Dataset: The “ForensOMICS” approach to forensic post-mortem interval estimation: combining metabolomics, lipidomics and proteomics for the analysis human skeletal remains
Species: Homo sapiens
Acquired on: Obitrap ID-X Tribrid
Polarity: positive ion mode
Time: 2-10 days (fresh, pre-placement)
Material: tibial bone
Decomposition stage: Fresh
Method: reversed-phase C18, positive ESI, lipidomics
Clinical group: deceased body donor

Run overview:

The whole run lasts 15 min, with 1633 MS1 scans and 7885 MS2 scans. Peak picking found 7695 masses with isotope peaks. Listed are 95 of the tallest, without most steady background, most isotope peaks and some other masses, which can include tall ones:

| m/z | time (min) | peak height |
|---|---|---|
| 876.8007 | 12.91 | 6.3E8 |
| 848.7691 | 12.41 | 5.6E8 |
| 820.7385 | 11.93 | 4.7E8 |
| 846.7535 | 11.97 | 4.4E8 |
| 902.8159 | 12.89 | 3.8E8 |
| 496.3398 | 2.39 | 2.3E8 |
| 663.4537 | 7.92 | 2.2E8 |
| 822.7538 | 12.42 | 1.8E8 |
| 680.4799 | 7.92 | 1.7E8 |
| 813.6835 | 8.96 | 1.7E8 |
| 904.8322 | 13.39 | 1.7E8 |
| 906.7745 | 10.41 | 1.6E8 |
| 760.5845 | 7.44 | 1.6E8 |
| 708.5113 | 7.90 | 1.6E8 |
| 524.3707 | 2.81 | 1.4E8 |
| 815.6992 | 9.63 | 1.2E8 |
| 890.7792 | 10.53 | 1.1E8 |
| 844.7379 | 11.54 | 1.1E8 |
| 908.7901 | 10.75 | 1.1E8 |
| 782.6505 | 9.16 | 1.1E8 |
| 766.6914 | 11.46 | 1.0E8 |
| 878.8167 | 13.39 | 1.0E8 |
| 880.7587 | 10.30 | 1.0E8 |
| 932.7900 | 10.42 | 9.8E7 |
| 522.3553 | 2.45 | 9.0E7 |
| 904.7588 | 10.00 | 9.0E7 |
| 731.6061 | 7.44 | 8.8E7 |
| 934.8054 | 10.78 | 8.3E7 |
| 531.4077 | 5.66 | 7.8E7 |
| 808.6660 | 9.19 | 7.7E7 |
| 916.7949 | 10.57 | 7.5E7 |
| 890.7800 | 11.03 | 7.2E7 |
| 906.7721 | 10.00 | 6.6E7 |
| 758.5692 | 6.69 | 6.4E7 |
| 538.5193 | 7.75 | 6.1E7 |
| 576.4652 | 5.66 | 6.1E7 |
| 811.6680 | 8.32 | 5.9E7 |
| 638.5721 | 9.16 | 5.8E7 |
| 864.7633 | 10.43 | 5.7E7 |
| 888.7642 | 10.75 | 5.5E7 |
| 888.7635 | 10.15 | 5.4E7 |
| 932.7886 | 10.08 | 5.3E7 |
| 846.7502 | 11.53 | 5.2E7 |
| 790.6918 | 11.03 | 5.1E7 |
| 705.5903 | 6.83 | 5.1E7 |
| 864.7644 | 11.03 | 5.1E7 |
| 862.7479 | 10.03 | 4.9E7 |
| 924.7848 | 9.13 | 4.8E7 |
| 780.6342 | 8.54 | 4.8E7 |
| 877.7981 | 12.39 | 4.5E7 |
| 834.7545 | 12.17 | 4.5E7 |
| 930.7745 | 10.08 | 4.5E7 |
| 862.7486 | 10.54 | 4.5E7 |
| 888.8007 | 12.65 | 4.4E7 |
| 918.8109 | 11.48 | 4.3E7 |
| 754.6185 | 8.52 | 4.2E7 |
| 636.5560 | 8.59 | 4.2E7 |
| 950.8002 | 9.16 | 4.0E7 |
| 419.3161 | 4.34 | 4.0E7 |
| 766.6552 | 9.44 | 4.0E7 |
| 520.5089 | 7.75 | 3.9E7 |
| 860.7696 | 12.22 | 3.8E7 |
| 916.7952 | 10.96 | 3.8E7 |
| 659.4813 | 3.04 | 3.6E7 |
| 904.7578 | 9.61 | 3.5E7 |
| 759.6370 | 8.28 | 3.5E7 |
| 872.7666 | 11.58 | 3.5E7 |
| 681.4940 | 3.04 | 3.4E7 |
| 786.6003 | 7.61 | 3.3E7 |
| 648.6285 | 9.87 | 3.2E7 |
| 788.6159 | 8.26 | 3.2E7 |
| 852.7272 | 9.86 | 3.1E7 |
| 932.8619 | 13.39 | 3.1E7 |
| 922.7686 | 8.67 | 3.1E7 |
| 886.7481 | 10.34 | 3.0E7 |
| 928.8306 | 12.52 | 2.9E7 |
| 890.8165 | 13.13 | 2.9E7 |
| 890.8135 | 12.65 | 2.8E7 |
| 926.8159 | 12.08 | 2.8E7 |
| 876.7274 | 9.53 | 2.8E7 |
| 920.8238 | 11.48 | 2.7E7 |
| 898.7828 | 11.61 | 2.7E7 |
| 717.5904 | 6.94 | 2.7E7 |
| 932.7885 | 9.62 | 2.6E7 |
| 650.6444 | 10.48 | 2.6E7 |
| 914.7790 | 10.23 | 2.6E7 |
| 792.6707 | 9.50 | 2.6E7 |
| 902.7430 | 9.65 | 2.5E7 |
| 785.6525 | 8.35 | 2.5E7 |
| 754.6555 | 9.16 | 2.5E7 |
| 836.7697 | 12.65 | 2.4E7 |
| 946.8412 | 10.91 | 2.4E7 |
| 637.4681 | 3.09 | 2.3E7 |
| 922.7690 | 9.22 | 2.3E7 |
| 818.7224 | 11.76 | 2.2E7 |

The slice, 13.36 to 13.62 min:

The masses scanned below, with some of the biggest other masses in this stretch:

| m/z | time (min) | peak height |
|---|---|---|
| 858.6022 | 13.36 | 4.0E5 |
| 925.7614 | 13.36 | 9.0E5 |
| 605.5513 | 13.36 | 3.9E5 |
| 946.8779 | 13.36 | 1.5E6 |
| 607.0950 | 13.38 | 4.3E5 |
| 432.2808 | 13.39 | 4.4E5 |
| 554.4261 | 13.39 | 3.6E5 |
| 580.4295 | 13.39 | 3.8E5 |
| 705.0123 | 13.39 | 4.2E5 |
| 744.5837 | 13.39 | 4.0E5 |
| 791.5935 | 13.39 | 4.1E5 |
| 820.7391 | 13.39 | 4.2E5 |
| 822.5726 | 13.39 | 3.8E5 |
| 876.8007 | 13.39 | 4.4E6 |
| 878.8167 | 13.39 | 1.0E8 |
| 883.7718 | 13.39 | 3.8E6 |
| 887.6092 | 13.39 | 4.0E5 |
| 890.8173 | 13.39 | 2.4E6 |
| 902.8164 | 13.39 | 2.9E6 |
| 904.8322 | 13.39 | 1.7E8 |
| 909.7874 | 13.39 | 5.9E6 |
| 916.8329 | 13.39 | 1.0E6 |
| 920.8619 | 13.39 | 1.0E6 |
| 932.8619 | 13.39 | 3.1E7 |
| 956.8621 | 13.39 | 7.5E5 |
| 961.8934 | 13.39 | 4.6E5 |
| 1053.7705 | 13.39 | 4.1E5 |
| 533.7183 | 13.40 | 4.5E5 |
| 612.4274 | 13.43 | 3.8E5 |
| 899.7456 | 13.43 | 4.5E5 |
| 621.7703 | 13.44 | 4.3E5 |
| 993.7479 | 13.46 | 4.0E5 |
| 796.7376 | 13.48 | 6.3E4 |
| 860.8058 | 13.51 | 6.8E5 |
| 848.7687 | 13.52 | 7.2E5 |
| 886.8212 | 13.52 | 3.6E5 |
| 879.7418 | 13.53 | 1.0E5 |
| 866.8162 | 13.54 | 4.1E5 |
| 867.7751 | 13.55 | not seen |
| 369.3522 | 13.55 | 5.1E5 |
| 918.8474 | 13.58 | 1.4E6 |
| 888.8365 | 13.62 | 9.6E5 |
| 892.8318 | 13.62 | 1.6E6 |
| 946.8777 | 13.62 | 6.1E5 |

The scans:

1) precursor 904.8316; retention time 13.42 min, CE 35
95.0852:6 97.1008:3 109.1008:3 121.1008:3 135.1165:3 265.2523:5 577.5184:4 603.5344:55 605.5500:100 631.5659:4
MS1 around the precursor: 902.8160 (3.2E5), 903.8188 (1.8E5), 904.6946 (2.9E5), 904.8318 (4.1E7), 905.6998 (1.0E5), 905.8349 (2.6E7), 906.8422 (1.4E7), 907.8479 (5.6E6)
[M+NH4]+ of TG 54:2, C57H106O6 (rule-based lipid annotation). Only the total of carbons and double bonds is known.
Fragment ions:
605.5500 C39H73O4+
603.5344 C39H71O4+
265.2523 C18H33O+
95.0852 C7H11+

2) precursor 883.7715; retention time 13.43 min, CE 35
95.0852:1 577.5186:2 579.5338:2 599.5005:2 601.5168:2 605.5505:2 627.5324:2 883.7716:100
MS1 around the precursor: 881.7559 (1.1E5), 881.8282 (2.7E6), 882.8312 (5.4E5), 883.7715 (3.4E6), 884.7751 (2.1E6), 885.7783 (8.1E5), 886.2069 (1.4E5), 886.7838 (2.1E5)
Likely formula C55H104O6 ([M+Na]+, ion C55H104NaO6+). Likely class: Glycerolipids.
Fragment ions:
883.7716 C55H104NaO6+ (precursor)
627.5324 C39H72NaO4+
605.5505 C39H73O4+
599.5005 C37H68NaO4+
579.5338 C37H71O4+
577.5186 C37H69O4+
95.0852 C7H11+

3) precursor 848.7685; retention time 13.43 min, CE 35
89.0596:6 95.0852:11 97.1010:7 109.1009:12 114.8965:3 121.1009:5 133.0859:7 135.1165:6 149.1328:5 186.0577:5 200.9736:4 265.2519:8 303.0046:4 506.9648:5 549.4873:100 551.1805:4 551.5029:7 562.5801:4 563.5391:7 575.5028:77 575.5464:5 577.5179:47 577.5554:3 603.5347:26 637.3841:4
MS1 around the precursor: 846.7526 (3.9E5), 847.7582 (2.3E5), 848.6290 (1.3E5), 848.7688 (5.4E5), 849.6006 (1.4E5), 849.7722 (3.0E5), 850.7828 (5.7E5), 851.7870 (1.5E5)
Lipid: TG 50:2 (C53H98O6, [M+NH4]+).
Fragment ions:
603.5347 C39H71O4+
577.5179 C37H69O4+
575.5028 C37H67O4+
563.5391 C37H71O3+
551.5029 C35H67O4+
549.4873 C35H65O4+
265.2519 C18H33O+
149.1328 C11H17+
135.1165 C10H15+
121.1009 C9H13+
109.1009 C8H13+
97.1010 C7H13+
95.0852 C7H11+

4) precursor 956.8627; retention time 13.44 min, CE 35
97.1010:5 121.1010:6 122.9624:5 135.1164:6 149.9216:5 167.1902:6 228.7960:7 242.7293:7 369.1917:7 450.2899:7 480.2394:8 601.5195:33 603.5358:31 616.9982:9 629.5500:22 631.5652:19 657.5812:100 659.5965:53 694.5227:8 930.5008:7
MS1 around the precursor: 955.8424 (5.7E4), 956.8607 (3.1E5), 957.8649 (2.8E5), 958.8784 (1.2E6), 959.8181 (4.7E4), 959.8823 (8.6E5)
Lipid: TG 58:4 (C61H110O6, [M+NH4]+).
Fragment ions:
659.5965 C43H79O4+
657.5812 C43H77O4+
631.5652 C41H75O4+
629.5500 C41H73O4+
603.5358 C39H71O4+
601.5195 C39H69O4+
135.1164 C10H15+
121.1010 C9H13+
97.1010 C7H13+

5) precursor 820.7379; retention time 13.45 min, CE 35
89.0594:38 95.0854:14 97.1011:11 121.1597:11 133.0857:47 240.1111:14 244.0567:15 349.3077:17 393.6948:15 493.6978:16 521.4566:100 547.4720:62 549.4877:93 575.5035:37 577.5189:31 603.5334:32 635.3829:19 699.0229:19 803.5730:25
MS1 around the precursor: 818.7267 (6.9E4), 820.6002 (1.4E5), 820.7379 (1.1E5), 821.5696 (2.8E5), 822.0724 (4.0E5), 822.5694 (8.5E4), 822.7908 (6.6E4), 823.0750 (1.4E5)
Likely formula C51H94O6 ([M+NH4]+, ion C51H98NO6+). Likely class: Glycerolipids.
Fragment ions:
603.5334 C39H71O4+
577.5189 C37H69O4+
575.5035 C37H67O4+
549.4877 C35H65O4+
547.4720 C35H63O4+
521.4566 C33H61O4+
97.1011 C7H13+
95.0854 C7H11+

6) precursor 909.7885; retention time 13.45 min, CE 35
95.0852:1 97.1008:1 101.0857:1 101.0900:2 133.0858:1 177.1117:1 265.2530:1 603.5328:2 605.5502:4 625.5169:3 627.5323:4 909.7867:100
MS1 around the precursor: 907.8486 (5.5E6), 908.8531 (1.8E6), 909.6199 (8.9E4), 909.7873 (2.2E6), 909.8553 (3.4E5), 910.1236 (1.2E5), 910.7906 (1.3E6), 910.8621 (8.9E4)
Appears at about the same time as scan 1, and together they fit one molecule, C57H106O6, as [M+NH4]+ there and [M+Na]+ here. That would make the ion C57H106NaO6+.
Fragment ions:
909.7867 C57H106NaO6+ (precursor)
625.5169 C39H70NaO4+
605.5502 C39H73O4+
265.2530 C18H33O+
97.1008 C7H13+
95.0852 C7H11+

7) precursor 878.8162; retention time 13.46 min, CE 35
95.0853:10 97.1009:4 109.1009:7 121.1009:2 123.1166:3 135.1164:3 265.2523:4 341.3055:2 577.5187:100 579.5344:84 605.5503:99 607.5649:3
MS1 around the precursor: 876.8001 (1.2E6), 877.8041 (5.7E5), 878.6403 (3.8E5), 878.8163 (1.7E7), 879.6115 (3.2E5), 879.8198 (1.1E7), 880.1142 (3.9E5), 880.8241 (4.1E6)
Elutes with scan 2, and the two masses fit one molecule, C55H104O6, as [M+Na]+ there and [M+NH4]+ here. [M+NH4]+ of TG 52:1, C55H104O6 (rule-based lipid annotation).
Fragment ions:
605.5503 C39H73O4+
579.5344 C37H71O4+
577.5187 C37H69O4+
265.2523 C18H33O+
109.1009 C8H13+
95.0853 C7H11+

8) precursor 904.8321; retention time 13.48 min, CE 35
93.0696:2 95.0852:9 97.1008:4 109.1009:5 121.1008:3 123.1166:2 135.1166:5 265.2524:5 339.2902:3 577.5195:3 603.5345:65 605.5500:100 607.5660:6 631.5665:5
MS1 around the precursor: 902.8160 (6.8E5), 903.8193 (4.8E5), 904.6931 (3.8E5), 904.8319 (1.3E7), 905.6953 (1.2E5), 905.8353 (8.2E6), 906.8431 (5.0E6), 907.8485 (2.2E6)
Level 3: TG 54:2 | C57H106O6 | [M+NH4]+. Sum composition; the individual chains are not resolved.
Fragment ions:
631.5665 C41H75O4+
607.5660 C39H75O4+
605.5500 C39H73O4+
603.5345 C39H71O4+
265.2524 C18H33O+
135.1166 C10H15+
109.1009 C8H13+
95.0852 C7H11+

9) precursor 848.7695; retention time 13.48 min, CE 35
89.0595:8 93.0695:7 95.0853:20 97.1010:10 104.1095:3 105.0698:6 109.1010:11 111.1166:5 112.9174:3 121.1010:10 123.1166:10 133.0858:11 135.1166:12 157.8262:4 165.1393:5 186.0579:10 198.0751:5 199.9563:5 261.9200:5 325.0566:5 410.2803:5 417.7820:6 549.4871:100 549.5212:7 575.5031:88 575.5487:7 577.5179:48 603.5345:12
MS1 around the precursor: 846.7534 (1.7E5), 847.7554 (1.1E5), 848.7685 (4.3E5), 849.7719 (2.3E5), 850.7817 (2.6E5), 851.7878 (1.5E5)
triacylglycerol; TG 50:2; C53H98O6; [M+NH4]+. Only the total of carbons and double bonds is known.
Fragment ions:
603.5345 C39H71O4+
577.5179 C37H69O4+
575.5031 C37H67O4+
549.5212 C36H69O3+
549.4871 C35H65O4+
198.0751 C9H12NO4+
135.1166 C10H15+
123.1166 C9H15+
121.1010 C9H13+
111.1166 C8H15+
109.1010 C8H13+
105.0698 C8H9+
97.1010 C7H13+
95.0853 C7H11+
93.0695 C7H9+

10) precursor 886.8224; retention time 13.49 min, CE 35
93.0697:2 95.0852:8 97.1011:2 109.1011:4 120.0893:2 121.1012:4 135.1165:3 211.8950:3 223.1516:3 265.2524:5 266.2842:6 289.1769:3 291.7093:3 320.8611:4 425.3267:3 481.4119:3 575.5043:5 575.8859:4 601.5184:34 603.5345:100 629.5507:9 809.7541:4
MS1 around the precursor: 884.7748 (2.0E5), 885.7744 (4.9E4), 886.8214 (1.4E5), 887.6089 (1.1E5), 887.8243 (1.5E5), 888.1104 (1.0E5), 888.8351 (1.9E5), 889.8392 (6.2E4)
Ion formula probably C57H108NO5+.
Fragment ions:
629.5507 C41H73O4+
603.5345 C39H71O4+
601.5184 C39H69O4+
575.5043 C37H67O4+
266.2842 C18H36N+
265.2524 C18H33O+
95.0852 C7H11+

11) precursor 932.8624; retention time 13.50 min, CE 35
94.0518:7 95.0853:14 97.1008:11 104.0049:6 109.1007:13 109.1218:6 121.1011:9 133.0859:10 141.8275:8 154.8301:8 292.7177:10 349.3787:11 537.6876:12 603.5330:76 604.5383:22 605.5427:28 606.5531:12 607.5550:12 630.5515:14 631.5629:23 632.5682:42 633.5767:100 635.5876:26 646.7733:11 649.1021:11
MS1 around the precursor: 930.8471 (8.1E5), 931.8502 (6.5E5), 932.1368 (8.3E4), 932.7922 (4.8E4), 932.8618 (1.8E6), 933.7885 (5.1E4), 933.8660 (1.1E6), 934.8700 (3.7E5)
Level 3: TG 56:2 | C59H110O6 | [M+NH4]+. Only the total of carbons and double bonds is known.
Fragment ions:
631.5629 C41H75O4+
603.5330 C39H71O4+
121.1011 C9H13+
109.1007 C8H13+
97.1008 C7H13+
95.0853 C7H11+

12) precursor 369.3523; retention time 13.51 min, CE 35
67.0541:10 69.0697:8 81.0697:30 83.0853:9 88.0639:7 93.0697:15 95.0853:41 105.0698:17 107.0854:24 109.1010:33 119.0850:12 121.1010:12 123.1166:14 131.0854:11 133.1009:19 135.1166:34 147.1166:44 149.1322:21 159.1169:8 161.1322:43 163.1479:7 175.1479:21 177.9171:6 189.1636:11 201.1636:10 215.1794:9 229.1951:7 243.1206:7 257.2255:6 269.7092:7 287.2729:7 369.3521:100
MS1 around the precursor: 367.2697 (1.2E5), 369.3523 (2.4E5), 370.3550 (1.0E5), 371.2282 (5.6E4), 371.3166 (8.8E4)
Composition C27H45+; not identified further.
Fragment ions:
369.3521 C27H45+ (precursor)
287.2729 C21H35+ loss of C6H10
257.2255 C19H29+ loss of C8H16
229.1951 C17H25+ loss of C10H20
215.1794 C16H23+ loss of C11H22
201.1636 C15H21+ loss of C12H24
189.1636 C14H21+ loss of C13H24
175.1479 C13H19+ loss of C14H26
163.1479 C12H19+
161.1322 C12H17+
159.1169 C12H15+
149.1322 C11H17+
147.1166 C11H15+
135.1166 C10H15+
133.1009 C10H13+
131.0854 C10H11+
123.1166 C9H15+
121.1010 C9H13+
119.0850 C9H11+
109.1010 C8H13+
107.0854 C8H11+
105.0698 C8H9+
95.0853 C7H11+
93.0697 C7H9+
83.0853 C6H11+
81.0697 C6H9+
69.0697 C5H9+
67.0541 C5H7+

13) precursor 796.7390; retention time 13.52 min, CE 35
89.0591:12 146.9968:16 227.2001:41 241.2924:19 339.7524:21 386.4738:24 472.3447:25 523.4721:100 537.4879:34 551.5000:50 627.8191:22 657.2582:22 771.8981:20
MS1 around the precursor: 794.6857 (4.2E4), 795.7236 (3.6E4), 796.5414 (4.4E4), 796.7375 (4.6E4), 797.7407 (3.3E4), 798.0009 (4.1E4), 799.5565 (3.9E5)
triacylglycerol; TG 46:0; C49H94O6; [M+NH4]+. Only the total of carbons and double bonds is known.
Fragment ions:
551.5000 C35H67O4+
537.4879 C34H65O4+
523.4721 C33H63O4+
227.2001 C14H27O2+

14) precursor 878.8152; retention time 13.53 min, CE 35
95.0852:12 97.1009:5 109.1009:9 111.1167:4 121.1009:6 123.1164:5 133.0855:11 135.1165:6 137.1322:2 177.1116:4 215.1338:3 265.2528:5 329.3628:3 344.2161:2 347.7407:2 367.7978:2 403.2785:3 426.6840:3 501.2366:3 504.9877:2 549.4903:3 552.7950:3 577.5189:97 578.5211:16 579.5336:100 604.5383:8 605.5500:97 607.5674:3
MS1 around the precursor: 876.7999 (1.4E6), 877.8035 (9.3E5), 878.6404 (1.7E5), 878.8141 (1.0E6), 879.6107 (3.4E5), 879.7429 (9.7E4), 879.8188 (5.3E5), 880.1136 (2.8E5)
Appears at about the same time as scan 2, and the two masses fit one molecule, C55H104O6, as [M+Na]+ there and [M+NH4]+ here. Level 3: TG 52:1 | C55H104O6 | [M+NH4]+. Only the total of carbons and double bonds is known.
Fragment ions:
605.5500 C39H73O4+
579.5336 C37H71O4+
577.5189 C37H69O4+
265.2528 C18H33O+
135.1165 C10H15+
123.1164 C9H15+
121.1009 C9H13+
109.1009 C8H13+
97.1009 C7H13+
95.0852 C7H11+

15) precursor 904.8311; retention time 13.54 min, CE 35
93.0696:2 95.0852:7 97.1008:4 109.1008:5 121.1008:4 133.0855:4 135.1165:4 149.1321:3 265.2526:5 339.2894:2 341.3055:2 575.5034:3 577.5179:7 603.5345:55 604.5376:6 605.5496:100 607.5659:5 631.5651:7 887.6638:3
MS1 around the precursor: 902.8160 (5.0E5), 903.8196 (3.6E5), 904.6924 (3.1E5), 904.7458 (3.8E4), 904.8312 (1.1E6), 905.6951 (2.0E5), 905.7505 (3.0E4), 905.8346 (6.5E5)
triacylglycerol; TG 54:2; C57H106O6; [M+NH4]+. Only the total of carbons and double bonds is known.
Fragment ions:
631.5651 C41H75O4+
607.5659 C39H75O4+
605.5496 C39H73O4+
603.5345 C39H71O4+
577.5179 C37H69O4+
265.2526 C18H33O+
109.1008 C8H13+
95.0852 C7H11+

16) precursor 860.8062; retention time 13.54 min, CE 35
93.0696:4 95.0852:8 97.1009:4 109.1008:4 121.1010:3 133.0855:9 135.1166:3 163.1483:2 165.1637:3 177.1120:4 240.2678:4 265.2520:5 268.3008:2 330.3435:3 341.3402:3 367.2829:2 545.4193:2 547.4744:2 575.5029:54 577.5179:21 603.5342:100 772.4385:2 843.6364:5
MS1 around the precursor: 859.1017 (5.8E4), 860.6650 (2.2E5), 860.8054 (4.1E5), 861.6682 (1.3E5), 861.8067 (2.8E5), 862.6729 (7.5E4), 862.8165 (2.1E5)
Likely formula C55H102O5 ([M+NH4]+, ion C55H106NO5+).
Fragment ions:
603.5342 C39H71O4+
577.5179 C37H69O4+
575.5029 C37H67O4+
265.2520 C18H33O+
240.2678 C16H34N+
109.1008 C8H13+
97.1009 C7H13+
95.0852 C7H11+

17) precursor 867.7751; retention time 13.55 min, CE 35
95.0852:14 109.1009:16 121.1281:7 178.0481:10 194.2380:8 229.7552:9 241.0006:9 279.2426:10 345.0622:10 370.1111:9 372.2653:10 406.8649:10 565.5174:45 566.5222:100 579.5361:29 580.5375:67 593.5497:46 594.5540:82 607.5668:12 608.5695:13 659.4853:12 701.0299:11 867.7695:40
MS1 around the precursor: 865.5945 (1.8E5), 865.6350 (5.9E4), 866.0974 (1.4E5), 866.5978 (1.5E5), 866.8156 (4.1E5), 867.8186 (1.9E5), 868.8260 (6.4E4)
Composition C55H104NaO5+; not identified further. This ion alone may not settle the call.

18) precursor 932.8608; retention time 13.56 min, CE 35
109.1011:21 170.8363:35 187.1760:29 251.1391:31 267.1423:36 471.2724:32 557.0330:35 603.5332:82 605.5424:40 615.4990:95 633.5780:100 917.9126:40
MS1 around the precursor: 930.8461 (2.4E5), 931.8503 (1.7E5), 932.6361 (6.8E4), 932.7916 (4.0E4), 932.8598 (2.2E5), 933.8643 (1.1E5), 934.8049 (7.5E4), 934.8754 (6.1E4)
Lipid: TG 56:2 (C59H110O6, [M+NH4]+). Sum composition; the individual chains are not resolved.
Fragment ions:
633.5780 C41H77O4+
603.5332 C39H71O4+
109.1011 C8H13+

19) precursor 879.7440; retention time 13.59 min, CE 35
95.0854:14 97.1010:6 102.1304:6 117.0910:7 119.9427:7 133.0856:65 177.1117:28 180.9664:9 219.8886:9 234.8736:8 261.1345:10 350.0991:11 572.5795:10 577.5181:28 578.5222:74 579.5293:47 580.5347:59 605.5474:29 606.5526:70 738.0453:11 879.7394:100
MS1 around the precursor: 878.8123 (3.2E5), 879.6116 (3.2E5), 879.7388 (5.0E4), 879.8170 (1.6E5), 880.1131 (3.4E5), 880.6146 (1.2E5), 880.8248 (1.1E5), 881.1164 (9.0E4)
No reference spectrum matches. No formula scored well. Fragments with one fitting formula: 133.0856 C6H13O3+, 117.0910 C6H13O2+, 97.1010 C7H13+, 95.0854 C7H11+. Commonly read as 133.0856 (polyethylene glycol unit), though other structures fit. The spectrum may be mixed.

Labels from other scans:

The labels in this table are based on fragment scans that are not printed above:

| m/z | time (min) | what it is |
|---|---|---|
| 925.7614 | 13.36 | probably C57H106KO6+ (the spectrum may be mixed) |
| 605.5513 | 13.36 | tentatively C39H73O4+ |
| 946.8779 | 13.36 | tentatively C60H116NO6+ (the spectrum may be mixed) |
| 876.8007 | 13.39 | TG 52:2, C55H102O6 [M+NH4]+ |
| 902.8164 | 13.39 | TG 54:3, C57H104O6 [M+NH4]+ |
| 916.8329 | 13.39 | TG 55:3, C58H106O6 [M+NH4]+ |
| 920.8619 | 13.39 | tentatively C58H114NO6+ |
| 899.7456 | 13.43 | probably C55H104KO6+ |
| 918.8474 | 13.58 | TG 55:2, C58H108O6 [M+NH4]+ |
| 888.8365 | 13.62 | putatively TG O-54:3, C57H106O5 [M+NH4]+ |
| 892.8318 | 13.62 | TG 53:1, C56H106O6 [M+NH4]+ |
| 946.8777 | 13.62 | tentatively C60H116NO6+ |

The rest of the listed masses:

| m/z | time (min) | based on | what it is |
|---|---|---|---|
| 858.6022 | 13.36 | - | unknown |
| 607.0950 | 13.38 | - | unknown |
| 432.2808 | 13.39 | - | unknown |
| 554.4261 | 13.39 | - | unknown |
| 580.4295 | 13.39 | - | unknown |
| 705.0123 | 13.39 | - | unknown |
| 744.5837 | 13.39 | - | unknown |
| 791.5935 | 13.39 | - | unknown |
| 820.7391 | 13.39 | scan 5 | probably C51H94O6 [M+NH4]+ |
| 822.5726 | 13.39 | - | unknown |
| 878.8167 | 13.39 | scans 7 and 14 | TG 52:1, C55H104O6 [M+NH4]+ |
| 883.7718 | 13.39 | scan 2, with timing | probably [M+Na]+ of the molecule that gives 878.8167 (TG 52:1) |
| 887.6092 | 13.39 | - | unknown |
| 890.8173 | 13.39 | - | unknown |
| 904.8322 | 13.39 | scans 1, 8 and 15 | TG 54:2, C57H106O6 [M+NH4]+ |
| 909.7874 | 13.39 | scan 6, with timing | probably [M+Na]+ of the molecule that gives 904.8322 (TG 54:2) |
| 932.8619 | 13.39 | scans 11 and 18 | TG 56:2, C59H110O6 [M+NH4]+ |
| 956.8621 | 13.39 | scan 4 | TG 58:4, C61H110O6 [M+NH4]+ |
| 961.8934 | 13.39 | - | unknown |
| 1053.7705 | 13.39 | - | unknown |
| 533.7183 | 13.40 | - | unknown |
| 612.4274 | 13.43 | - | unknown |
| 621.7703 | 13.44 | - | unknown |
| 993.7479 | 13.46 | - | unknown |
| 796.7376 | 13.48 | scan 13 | TG 46:0, C49H94O6 [M+NH4]+ |
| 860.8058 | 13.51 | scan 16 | probably C55H102O5 [M+NH4]+ |
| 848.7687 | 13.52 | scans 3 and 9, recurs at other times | TG 50:2, C53H98O6 [M+NH4]+ (perhaps background, or a peak's tail) |
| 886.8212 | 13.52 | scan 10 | tentatively C57H108NO5+ |
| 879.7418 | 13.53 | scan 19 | unknown |
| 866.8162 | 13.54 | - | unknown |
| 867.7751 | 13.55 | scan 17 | probably C55H104NaO5+ (not in the survey scan, so doubtful) |
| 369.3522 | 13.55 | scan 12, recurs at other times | C27H45+ (perhaps background, or a peak's tail) |

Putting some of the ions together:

- At 13.39 min, 2 masses probably come from one molecule, TG 54:2 (C57H106O6): 904.8322 [M+NH4]+ and 909.7874 [M+Na]+.
- At 13.39 min, 2 masses probably come from one molecule, TG 52:1 (C55H104O6): 878.8167 [M+NH4]+ and 883.7718 [M+Na]+.